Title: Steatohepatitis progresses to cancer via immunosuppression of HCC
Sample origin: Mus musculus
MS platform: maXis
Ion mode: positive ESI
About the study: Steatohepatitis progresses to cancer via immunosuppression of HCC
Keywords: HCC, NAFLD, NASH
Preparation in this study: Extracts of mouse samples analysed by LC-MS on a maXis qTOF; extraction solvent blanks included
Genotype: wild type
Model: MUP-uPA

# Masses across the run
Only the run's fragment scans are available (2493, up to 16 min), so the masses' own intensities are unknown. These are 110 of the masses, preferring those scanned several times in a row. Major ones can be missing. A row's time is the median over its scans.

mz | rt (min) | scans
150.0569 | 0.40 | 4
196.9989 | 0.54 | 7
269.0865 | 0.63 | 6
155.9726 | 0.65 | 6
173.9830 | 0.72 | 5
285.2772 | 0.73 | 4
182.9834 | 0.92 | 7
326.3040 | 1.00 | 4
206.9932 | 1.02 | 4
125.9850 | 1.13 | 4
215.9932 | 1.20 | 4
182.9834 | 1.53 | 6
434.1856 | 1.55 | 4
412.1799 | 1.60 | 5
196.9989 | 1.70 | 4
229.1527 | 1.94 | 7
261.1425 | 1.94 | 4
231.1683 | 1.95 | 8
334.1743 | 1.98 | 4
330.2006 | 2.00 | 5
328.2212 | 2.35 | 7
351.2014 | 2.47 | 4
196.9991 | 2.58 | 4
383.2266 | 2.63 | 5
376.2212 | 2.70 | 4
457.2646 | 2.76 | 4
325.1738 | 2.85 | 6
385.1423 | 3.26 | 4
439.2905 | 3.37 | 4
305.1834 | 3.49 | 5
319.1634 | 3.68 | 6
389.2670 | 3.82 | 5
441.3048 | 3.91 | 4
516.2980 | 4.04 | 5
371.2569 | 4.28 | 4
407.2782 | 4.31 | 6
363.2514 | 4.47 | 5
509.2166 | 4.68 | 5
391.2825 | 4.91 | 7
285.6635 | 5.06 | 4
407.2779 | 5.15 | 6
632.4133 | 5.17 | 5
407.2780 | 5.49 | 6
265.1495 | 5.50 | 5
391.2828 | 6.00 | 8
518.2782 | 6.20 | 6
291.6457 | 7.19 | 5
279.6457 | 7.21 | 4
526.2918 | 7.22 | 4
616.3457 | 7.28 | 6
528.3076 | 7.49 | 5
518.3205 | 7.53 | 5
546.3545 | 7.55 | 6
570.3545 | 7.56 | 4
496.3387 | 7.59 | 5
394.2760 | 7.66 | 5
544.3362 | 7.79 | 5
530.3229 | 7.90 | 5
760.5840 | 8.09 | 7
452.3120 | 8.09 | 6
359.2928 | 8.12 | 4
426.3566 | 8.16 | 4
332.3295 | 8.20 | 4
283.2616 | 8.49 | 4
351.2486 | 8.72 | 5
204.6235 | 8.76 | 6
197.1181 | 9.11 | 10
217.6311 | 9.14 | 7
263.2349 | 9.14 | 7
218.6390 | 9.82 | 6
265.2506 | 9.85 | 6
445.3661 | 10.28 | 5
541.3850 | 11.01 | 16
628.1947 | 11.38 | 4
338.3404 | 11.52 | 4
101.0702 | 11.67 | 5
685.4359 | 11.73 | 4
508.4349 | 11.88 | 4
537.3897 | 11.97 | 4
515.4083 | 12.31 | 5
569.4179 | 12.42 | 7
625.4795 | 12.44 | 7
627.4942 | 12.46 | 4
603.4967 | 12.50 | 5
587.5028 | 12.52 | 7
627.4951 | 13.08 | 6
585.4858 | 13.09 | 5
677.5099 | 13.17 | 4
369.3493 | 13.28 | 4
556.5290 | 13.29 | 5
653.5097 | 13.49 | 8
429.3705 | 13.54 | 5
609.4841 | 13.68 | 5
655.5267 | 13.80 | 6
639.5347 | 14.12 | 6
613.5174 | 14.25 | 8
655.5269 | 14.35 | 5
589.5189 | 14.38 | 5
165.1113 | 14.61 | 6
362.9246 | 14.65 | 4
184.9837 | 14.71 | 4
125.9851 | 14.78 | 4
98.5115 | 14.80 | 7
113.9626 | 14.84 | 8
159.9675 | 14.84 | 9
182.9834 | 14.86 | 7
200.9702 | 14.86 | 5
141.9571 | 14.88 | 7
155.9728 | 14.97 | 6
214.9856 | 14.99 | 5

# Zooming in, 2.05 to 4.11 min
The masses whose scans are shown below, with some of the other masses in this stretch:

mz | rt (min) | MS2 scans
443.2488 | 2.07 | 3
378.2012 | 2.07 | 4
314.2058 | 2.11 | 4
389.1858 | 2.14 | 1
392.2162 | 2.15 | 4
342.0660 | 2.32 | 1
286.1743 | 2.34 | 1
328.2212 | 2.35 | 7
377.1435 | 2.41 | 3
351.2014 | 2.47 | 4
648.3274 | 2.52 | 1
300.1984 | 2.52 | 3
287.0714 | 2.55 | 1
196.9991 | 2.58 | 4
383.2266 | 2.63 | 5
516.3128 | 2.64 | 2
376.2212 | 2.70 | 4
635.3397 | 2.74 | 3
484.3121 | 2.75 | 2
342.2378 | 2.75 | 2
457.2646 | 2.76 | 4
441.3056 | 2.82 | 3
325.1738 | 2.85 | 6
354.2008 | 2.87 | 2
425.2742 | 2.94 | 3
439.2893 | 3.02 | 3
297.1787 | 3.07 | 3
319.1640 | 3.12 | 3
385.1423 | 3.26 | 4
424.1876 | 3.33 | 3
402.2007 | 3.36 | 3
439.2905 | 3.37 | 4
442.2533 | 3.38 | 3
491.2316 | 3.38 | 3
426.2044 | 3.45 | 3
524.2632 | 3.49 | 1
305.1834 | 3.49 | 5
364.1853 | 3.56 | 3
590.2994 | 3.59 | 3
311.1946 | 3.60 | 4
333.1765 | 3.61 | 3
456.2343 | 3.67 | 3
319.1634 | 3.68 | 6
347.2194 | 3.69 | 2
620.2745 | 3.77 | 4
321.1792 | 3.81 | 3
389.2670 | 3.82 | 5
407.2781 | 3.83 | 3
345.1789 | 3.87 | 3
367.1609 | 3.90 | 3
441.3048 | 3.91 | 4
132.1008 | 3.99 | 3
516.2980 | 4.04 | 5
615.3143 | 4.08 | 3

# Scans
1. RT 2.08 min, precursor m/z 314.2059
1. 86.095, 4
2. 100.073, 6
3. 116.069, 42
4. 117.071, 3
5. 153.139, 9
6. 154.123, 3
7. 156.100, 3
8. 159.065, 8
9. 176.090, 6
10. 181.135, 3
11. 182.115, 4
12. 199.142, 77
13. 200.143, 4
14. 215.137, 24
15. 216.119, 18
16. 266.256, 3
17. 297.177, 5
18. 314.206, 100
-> C15H28N3O4+; most likely C15H27N3O4 as [M+H]+. No structure assigned.
Fragment ions:
  86.095 = C5H12N+
  100.073 = C5H10NO+
  116.069 = C5H10NO2+
  153.139 = C9H17N2+
  159.065 = C7H11O4+
  176.090 = C7H14NO4+
  182.115 = C10H16NO2+
  199.142 = C10H19N2O2+
  215.137 = C10H19N2O3+
  216.119 = C10H18NO4+
  297.177 = C15H25N2O4+
  314.206 = C15H28N3O4+ (precursor)

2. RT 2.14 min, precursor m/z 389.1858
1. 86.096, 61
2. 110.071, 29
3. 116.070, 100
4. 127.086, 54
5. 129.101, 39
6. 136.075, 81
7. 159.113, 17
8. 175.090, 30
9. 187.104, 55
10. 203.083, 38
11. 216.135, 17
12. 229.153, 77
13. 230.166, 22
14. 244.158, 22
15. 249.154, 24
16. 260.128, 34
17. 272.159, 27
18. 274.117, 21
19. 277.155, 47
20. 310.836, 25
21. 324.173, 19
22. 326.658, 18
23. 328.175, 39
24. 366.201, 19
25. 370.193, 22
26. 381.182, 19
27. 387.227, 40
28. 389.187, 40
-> Low-mass fragments fit 116.070 C5H10NO2+, 86.096 C5H12N+.

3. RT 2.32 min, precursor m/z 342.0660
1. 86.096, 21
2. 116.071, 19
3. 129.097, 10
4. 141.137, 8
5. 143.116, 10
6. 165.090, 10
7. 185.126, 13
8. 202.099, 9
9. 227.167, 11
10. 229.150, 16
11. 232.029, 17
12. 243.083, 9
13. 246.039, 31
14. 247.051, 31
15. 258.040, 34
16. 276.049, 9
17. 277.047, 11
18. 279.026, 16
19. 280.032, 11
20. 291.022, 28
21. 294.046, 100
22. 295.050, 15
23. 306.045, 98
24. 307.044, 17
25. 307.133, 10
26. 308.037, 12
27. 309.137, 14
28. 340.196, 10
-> Precursor loses 2 H2O to 306.045. Low-mass fragments fit 141.137 C8H17N2+, 116.071 C5H10NO2+, 86.096 C5H12N+.

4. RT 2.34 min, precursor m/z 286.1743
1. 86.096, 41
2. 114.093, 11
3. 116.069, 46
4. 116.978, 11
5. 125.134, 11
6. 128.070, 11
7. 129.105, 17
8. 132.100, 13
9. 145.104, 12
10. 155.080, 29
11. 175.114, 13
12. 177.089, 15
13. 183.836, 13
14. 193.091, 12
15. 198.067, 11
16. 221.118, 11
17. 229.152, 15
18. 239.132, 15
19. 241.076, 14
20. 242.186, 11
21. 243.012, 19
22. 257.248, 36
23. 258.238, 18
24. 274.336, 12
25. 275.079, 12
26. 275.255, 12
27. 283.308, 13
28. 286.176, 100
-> Ion formula probably C13H24N3O4+. A better scan would help confirm this.

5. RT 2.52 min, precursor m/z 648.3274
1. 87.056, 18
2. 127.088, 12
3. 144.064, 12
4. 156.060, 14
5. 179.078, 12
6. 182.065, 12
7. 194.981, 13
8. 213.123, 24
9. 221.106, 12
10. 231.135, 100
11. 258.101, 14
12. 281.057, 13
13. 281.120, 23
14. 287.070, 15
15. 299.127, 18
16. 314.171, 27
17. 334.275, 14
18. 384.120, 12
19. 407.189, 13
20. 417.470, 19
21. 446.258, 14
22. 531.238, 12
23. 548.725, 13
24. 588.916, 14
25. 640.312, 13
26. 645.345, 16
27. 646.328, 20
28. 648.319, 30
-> Low-mass fragments fit 87.056 C3H7N2O+.

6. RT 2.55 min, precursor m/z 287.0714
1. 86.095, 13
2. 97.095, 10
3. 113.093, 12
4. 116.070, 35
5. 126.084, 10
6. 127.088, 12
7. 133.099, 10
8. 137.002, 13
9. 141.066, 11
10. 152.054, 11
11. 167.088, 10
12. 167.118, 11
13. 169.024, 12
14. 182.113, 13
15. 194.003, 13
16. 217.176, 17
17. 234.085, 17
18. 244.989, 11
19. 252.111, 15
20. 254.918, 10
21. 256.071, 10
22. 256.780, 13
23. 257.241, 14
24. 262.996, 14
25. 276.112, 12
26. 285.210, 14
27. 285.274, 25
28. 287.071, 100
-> Low-mass fragments fit 167.118 C9H15N2O+, 116.070 C5H10NO2+, 86.095 C5H12N+.

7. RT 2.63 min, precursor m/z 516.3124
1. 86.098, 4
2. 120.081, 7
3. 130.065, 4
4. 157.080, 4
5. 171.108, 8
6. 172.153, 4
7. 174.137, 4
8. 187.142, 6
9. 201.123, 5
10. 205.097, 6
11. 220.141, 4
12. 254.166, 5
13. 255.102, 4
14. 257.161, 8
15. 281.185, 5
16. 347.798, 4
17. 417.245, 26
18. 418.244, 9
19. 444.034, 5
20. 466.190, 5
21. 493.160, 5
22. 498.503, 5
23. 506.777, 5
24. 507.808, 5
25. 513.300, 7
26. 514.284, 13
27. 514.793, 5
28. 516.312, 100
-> Unknown.

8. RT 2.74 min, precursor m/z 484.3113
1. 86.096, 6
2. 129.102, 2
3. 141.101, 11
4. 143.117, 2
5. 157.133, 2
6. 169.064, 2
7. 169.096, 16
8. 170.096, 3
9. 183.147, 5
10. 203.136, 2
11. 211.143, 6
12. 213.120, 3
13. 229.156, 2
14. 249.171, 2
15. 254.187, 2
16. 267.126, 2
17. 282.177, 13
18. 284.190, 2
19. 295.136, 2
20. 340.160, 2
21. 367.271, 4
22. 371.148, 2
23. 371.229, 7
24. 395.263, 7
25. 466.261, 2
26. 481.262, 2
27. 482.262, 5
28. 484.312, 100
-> Ion formula probably C23H42N5O6+.
Candidates for C23H41N5O6 [M+H]+, with the chance of each:
  CCC(C)C(NC(=O)C(C)NC(=O)C1CCCN1)C(=O)NC(C(=O)NC(C)C(=O)O)C(C)CC (in silico) 0.11
  something else 0.89
Fragment ions:
  86.096 = C5H12N+
  129.102 = C6H13N2O+
  141.101 = C7H13N2O+
  143.117 = C7H15N2O+
  157.133 = C8H17N2O+
  169.064 = C12H9O+
  169.096 = C8H13N2O2+
  183.147 = C10H19N2O+
  211.143 = C11H19N2O2+
  229.156 = C16H21O+
  249.171 = C13H21N4O+
  254.187 = C18H24N+
  267.126 = C8H19N4O6+
  284.190 = C9H26N5O5+
  295.136 = C13H19N4O4+
  340.160 = C14H22N5O5+
  395.263 = C20H35N4O4+
  484.312 = C23H42N5O6+ (precursor)

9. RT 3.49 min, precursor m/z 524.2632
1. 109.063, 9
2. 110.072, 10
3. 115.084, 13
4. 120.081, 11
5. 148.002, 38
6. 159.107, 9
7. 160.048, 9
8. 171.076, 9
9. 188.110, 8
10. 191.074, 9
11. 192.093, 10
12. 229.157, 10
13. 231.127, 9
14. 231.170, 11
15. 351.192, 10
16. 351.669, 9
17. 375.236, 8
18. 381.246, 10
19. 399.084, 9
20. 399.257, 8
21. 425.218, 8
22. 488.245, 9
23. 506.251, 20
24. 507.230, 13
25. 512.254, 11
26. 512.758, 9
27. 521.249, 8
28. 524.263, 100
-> Ion formula probably C25H43NNaO7S+. A better scan would help confirm this.
Fragment ions:
  120.081 = C8H10N+
  171.076 = C10H12NaO+
  188.110 = C9H18NOS+
  191.074 = C8H15O3S+
  506.251 = C25H41NNaO6S+
  507.230 = C25H40NaO7S+
  524.263 = C25H43NNaO7S+ (precursor)

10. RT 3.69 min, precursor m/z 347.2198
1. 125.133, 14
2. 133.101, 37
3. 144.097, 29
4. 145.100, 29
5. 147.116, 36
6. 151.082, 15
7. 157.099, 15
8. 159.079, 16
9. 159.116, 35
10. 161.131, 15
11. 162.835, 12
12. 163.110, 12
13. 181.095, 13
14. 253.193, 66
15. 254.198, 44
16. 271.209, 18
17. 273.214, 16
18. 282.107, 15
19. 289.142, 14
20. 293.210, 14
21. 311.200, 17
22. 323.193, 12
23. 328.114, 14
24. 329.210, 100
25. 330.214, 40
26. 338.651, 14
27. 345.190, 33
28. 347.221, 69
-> C21H31O4+; most likely C21H30O4 as [M+H]+. No structure assigned.
Candidates for C21H30O4 [M+H]+, with the chance of each:
  CC12CCC(O)CC1=CCC1C2CCC2(C)C1CC1OC12C(=O)CO 0.21
  CC12CCC(O)CC1=CCC1C2CCC2(C)C1CCC21OCC(=O)O1 (in silico) 0.03
  something else 0.76
Fragment ions:
  125.133 = C9H17+
  133.101 = C10H13+
  145.100 = C11H13+
  147.116 = C11H15+
  157.099 = C12H13+
  159.079 = C11H11O+
  159.116 = C12H15+
  161.131 = C12H17+
  163.110 = C11H15O+
  253.193 = C19H25+
  289.142 = C17H21O4+
  293.210 = C18H29O3+
  311.200 = C21H27O2+
  329.210 = C21H29O3+
  347.221 = C21H31O4+ (precursor)

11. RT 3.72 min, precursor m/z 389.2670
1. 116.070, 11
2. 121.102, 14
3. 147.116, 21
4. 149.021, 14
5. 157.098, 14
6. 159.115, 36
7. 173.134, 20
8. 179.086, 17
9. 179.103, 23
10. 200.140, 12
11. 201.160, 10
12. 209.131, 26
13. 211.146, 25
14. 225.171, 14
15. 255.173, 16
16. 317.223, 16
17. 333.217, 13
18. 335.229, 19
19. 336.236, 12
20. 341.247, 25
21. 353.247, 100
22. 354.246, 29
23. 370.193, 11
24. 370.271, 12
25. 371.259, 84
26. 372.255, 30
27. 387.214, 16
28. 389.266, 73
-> Composition C24H37O4+; not identified further. Class: Steroids and steroid derivatives.
Candidates, with the chance of each:
  3,12-Diketocholanic acid, CC(CCC(=O)O)C1CCC2C3CCC4CC(=O)CCC4(C)C3CC(=O)C12C as [M+H]+ 0.11
  7-Ketodeoxycholic acid, CC(CCC(=O)O)C1CCC2C3C(=O)CC4CC(O)CCC4(C)C3CC(O)C12C as [M+H-H2O]+ 0.05
  something else 0.84
Fragment ions:
  121.102 = C9H13+
  147.116 = C11H15+
  149.021 = C8H5O3+
  157.098 = C12H13+
  159.115 = C12H15+
  179.086 = C14H11+
  201.160 = C15H21+
  209.131 = C16H17+
  211.146 = C16H19+
  255.173 = C18H23O+
  317.223 = C24H29+
  341.247 = C23H33O2+
  353.247 = C24H33O2+
  371.259 = C24H35O3+
  389.266 = C24H37O4+ (precursor)

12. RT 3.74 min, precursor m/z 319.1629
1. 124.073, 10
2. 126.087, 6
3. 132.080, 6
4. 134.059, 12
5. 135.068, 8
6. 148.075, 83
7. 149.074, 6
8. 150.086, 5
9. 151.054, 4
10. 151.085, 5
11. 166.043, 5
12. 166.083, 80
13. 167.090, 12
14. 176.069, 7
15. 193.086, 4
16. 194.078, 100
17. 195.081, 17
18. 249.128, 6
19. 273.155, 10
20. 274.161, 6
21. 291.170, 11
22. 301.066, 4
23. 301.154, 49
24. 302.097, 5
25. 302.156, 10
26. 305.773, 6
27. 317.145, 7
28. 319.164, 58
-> C17H23N2O4+; most likely C17H22N2O4 as [M+H]+. No structure assigned.
Fragment ions:
  132.080 = C9H10N+
  134.059 = C8H8NO+
  148.075 = C9H10NO+
  151.085 = C8H11N2O+
  166.083 = C9H12NO2+
  176.069 = C10H10NO2+
  194.078 = C10H12NO3+
  273.155 = C16H21N2O2+
  291.170 = C16H23N2O3+
  301.154 = C17H21N2O3+
  319.164 = C17H23N2O4+ (precursor)

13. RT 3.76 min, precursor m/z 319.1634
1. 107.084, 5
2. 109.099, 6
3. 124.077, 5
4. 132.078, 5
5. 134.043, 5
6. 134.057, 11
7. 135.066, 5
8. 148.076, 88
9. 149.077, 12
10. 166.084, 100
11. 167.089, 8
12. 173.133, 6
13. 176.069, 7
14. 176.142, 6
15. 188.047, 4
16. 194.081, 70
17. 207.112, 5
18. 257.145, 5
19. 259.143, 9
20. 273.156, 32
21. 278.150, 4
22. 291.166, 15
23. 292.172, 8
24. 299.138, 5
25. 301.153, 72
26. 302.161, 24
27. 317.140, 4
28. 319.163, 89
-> C17H23N2O4+; most likely C17H22N2O4 as [M+H]+. No structure assigned.
Fragment ions:
  107.084 = C8H11+
  109.099 = C8H13+
  134.043 = C4H8NO4+
  135.066 = C5H11O4+
  148.076 = C9H10NO+
  166.084 = C9H12NO2+
  176.069 = C10H10NO2+
  176.142 = C12H18N+
  194.081 = C10H12NO3+
  207.112 = C11H15N2O2+
  259.143 = C15H19N2O2+
  273.156 = C16H21N2O2+
  291.166 = C16H23N2O3+
  301.153 = C17H21N2O3+
  319.163 = C17H23N2O4+ (precursor)

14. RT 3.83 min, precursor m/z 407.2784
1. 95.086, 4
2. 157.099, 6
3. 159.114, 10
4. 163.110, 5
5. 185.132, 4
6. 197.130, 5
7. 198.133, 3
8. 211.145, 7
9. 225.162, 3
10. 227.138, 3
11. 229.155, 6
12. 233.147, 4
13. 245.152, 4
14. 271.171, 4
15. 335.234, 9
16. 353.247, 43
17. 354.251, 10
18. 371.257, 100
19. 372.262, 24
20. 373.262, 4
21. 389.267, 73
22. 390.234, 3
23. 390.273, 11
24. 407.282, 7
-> Composition C24H39O5+; not identified further. Class: Steroids and steroid derivatives.
Fragment ions:
  95.086 = C7H11+
  157.099 = C12H13+
  159.114 = C12H15+
  163.110 = C11H15O+
  185.132 = C14H17+
  197.130 = C15H17+
  211.145 = C16H19+
  229.155 = C16H21O+
  335.234 = C24H31O+
  353.247 = C24H33O2+
  371.257 = C24H35O3+
  389.267 = C24H37O4+

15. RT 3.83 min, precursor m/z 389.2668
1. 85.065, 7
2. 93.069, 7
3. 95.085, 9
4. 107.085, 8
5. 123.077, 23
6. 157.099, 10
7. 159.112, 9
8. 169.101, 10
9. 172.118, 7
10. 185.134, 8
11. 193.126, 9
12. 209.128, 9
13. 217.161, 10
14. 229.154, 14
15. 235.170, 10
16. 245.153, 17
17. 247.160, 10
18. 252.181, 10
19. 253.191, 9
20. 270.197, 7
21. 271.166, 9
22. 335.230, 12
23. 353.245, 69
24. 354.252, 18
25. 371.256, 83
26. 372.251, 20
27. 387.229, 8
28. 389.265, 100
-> Composition C24H37O4+; not identified further.
Candidates, with the chance of each:
  3,12-Diketocholanic acid, CC(CCC(=O)O)C1CCC2C3CCC4CC(=O)CCC4(C)C3CC(=O)C12C as [M+H]+ 0.33
  7-Ketodeoxycholic acid, CC(CCC(=O)O)C1CCC2C3C(=O)CC4CC(O)CCC4(C)C3CC(O)C12C as [M+H-H2O]+ 0.04
  something else 0.63
Fragment ions:
  85.065 = C5H9O+
  93.069 = C7H9+
  95.085 = C7H11+
  107.085 = C8H11+
  157.099 = C12H13+
  169.101 = C13H13+
  229.154 = C16H21O+
  235.170 = C15H23O2+
  245.153 = C16H21O2+
  253.191 = C19H25+
  271.166 = C18H23O2+
  353.245 = C24H33O2+
  371.256 = C24H35O3+
  389.265 = C24H37O4+ (precursor)

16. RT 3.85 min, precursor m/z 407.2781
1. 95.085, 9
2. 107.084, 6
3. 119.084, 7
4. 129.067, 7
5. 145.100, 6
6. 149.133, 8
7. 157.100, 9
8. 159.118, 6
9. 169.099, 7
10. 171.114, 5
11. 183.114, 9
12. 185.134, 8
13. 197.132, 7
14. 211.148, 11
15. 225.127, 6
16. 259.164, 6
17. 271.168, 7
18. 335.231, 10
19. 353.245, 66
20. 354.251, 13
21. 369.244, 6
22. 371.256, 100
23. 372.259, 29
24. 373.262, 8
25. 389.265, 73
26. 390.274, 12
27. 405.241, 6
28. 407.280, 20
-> Composition C24H39O5+; not identified further. Class: Steroids and steroid derivatives.
Fragment ions:
  95.085 = C7H11+
  107.084 = C8H11+
  119.084 = C9H11+
  129.067 = C10H9+
  145.100 = C11H13+
  149.133 = C11H17+
  157.100 = C12H13+
  169.099 = C13H13+
  171.114 = C13H15+
  183.114 = C14H15+
  197.132 = C15H17+
  211.148 = C16H19+
  259.164 = C17H23O2+
  335.231 = C24H31O+
  353.245 = C24H33O2+
  371.256 = C24H35O3+
  389.265 = C24H37O4+
  407.280 = C24H39O5+ (precursor)

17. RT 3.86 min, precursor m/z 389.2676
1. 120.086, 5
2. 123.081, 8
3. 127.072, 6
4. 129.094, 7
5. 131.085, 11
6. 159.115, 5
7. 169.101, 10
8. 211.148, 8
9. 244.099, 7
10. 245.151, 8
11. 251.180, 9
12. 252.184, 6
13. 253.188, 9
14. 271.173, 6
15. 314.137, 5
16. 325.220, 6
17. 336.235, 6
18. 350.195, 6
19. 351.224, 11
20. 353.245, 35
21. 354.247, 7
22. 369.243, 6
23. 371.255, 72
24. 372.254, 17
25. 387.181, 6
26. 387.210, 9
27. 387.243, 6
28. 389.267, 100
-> Composition C24H37O4+; not identified further. Class: Steroids and steroid derivatives.
Candidates for C24H36O4 [M+H]+, with the chance of each:
  3,12-Diketocholanic acid, CC(CCC(=O)O)C1CCC2C3CCC4CC(=O)CCC4(C)C3CC(=O)C12C 0.21
  something else 0.79
Fragment ions:
  123.081 = C8H11O+
  131.085 = C10H11+
  159.115 = C12H15+
  169.101 = C13H13+
  211.148 = C16H19+
  245.151 = C16H21O2+
  353.245 = C24H33O2+
  371.255 = C24H35O3+
  389.267 = C24H37O4+ (precursor)

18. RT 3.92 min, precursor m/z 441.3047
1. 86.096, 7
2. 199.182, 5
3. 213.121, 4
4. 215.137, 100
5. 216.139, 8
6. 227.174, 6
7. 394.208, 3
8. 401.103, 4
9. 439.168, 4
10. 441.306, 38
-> C22H41N4O5+; most likely C22H40N4O5 as [M+H]+. No structure assigned. Class: Polypeptides.
Candidates for C22H40N4O5 [M+H]+, with the chance of each:
  CC(C)CC(N)C(=O)NC(CC(C)C)C(=O)N1CCCC1C(=O)NC(C(=O)O)C(C)C (in silico) 0.05
  CCC(C)C(NC(=O)C(N)CC(C)C)C(=O)N1CCCC1C(=O)NC(C(=O)O)C(C)C (in silico) 0.03
  CCC(C)C(N)C(=O)NC(CC(C)C)C(=O)N1CCCC1C(=O)NC(C(=O)O)C(C)C (in silico) 0.03
  something else 0.89
Fragment ions:
  86.096 = C5H12N+
  215.137 = C10H19N2O3+
  227.174 = C12H23N2O2+
  441.306 = C22H41N4O5+ (precursor)

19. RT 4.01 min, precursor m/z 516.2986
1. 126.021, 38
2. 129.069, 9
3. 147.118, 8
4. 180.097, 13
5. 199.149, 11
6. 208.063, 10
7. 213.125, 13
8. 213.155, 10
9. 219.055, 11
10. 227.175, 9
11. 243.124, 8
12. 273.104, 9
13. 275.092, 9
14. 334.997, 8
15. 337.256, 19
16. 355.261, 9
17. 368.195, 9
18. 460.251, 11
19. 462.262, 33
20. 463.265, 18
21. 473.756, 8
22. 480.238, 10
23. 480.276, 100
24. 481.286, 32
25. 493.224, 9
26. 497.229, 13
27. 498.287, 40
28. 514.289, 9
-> C26H46NO7S+; most likely C26H45NO7S as [M+H]+. No structure assigned. Class: Steroids and steroid derivatives.
Candidates for C26H45NO7S [M+H]+, with the chance of each:
  taurohyocholic acid, CC(CCC(=O)NCCS(=O)(=O)O)C1CCC2C3C(O)C(O)C4CC(O)CCC4(C)C3CCC12C 0.08
  CC(CCC(=O)NCCS(=O)(=O)O)C1CCC2C3(O)CCC4CC(O)CCC4(C)C3CC(O)C12C 0.04
  CC(CC(O)C(=O)NCCS(=O)(=O)O)C1CCC2C3C(O)CC4CC(O)CCC4(C)C3CCC12C 0.04
  something else 0.84
Fragment ions:
  126.021 = C2H8NO3S+
  129.069 = C10H9+
  199.149 = C12H23S+
  208.063 = C7H14NO4S+
  213.125 = C15H17O+
  227.175 = C17H23+
  462.262 = C26H40NO4S+
  463.265 = C23H43O7S+
  480.276 = C26H42NO5S+
  498.287 = C26H44NO6S+

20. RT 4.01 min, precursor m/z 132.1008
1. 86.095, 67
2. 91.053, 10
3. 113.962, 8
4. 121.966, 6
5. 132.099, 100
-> C6H14NO2+; most likely C6H13NO2 as [M+H]+. No structure assigned. Class: Carboxylic acids and derivatives.
Candidates for C6H13NO2 [M+H]+, with the chance of each:
  Leucine, CC(C)CC(N)C(=O)O 0.28
  Isoleucine, CCC(C)C(N)C(=O)O 0.07
  something else 0.65
Fragment ions:
  86.095 = C5H12N+
  132.099 = C6H14NO2+ (precursor)

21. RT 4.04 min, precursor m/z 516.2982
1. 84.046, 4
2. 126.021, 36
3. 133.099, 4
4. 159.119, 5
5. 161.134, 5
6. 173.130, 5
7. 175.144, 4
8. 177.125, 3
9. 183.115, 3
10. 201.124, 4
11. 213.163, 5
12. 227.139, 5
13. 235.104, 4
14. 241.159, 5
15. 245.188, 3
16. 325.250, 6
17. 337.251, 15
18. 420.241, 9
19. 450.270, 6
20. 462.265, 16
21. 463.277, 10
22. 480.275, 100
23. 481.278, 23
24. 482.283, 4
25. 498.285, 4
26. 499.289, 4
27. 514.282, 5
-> Level 3: C26H45NO7S | [M+H]+ | taurohyocholic acid or isomer | CC(CCC(=O)NCCS(=O)(=O)O)C1CCC2C3C(O)C(O)C4CC(O)CCC4(C)C3CCC12C. (Lipids and lipid-like molecules > Steroids and steroid derivatives).
Fragment ions:
  126.021 = C2H8NO3S+
  462.265 = C26H40NO4S+
  480.275 = C26H42NO5S+
  498.285 = C26H44NO6S+

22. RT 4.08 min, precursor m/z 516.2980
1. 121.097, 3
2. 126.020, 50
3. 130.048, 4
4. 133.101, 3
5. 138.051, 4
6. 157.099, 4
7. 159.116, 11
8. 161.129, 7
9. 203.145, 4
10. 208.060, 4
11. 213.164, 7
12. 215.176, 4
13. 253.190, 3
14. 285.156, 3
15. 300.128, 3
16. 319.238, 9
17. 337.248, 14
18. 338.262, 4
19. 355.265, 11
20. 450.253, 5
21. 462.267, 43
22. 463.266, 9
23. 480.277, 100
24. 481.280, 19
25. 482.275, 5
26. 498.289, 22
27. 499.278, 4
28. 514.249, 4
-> Level 3: C26H45NO7S | [M+H]+ | taurohyocholic acid or isomer | CC(CCC(=O)NCCS(=O)(=O)O)C1CCC2C3C(O)C(O)C4CC(O)CCC4(C)C3CCC12C. Belongs to Steroids and steroid derivatives.
Fragment ions:
  126.020 = C2H8NO3S+
  319.238 = C24H31+
  337.248 = C24H33O+
  355.265 = C21H39O2S+
  462.267 = C26H40NO4S+
  463.266 = C23H43O7S+
  480.277 = C26H42NO5S+
  498.289 = C26H44NO6S+

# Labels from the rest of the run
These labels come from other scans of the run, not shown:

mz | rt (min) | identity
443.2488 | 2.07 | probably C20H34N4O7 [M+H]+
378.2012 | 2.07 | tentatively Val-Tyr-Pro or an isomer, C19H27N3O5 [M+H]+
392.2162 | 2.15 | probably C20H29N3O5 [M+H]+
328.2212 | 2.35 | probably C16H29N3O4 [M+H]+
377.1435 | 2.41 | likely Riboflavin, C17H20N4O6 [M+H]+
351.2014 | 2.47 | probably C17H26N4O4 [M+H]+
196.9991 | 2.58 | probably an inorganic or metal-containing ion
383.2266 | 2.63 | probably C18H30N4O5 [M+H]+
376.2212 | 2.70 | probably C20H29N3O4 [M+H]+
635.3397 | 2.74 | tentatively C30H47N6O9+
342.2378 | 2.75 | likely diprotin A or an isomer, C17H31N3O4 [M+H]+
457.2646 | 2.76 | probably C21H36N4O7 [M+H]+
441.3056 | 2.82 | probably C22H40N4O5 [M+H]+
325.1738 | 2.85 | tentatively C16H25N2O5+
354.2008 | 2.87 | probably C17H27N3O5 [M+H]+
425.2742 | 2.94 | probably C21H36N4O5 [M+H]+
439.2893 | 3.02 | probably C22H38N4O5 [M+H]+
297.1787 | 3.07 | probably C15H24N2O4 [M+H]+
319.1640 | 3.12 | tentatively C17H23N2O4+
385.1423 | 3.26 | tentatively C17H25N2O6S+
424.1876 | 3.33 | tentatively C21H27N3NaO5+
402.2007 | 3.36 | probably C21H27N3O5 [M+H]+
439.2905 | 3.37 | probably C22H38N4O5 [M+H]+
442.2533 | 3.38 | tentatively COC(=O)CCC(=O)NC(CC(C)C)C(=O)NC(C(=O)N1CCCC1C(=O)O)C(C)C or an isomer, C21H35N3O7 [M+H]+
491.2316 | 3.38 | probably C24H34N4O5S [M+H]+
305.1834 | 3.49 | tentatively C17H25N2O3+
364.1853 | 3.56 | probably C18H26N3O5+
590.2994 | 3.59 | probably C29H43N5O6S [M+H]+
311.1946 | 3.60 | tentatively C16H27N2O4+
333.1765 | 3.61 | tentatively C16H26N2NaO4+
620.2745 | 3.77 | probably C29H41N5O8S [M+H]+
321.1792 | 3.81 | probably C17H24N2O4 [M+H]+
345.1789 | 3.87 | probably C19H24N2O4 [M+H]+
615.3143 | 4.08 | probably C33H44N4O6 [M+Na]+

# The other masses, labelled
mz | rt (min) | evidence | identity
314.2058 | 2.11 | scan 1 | probably C15H27N3O4 [M+H]+
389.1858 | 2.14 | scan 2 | not assigned
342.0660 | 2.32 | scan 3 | not assigned
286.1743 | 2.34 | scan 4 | tentatively C13H24N3O4+
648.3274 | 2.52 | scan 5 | not assigned
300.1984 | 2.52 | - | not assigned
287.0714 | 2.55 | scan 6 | not assigned
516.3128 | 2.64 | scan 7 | not assigned
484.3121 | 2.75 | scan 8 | tentatively C23H42N5O6+
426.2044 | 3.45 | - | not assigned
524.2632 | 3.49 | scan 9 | tentatively C25H43NNaO7S+
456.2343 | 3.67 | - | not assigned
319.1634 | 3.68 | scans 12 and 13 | probably C17H22N2O4 [M+H]+
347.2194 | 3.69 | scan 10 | probably C21H30O4 [M+H]+
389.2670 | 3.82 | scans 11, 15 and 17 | C24H37O4+
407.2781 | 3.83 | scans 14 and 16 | C24H39O5+
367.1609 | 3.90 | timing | probably [M+Na]+ of the molecule that gives 345.1789 (C19H24N2O4)
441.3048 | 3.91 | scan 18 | probably C22H40N4O5 [M+H]+
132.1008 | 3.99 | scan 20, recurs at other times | probably C6H13NO2 [M+H]+ (perhaps background, or a peak's tail)
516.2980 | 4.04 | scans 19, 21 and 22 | tentatively taurohyocholic acid or an isomer, C26H45NO7S [M+H]+

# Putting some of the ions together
- At 3.87 min, 2 masses probably come from one molecule, C19H24N2O4: 345.1789 [M+H]+ and 367.1609 [M+Na]+.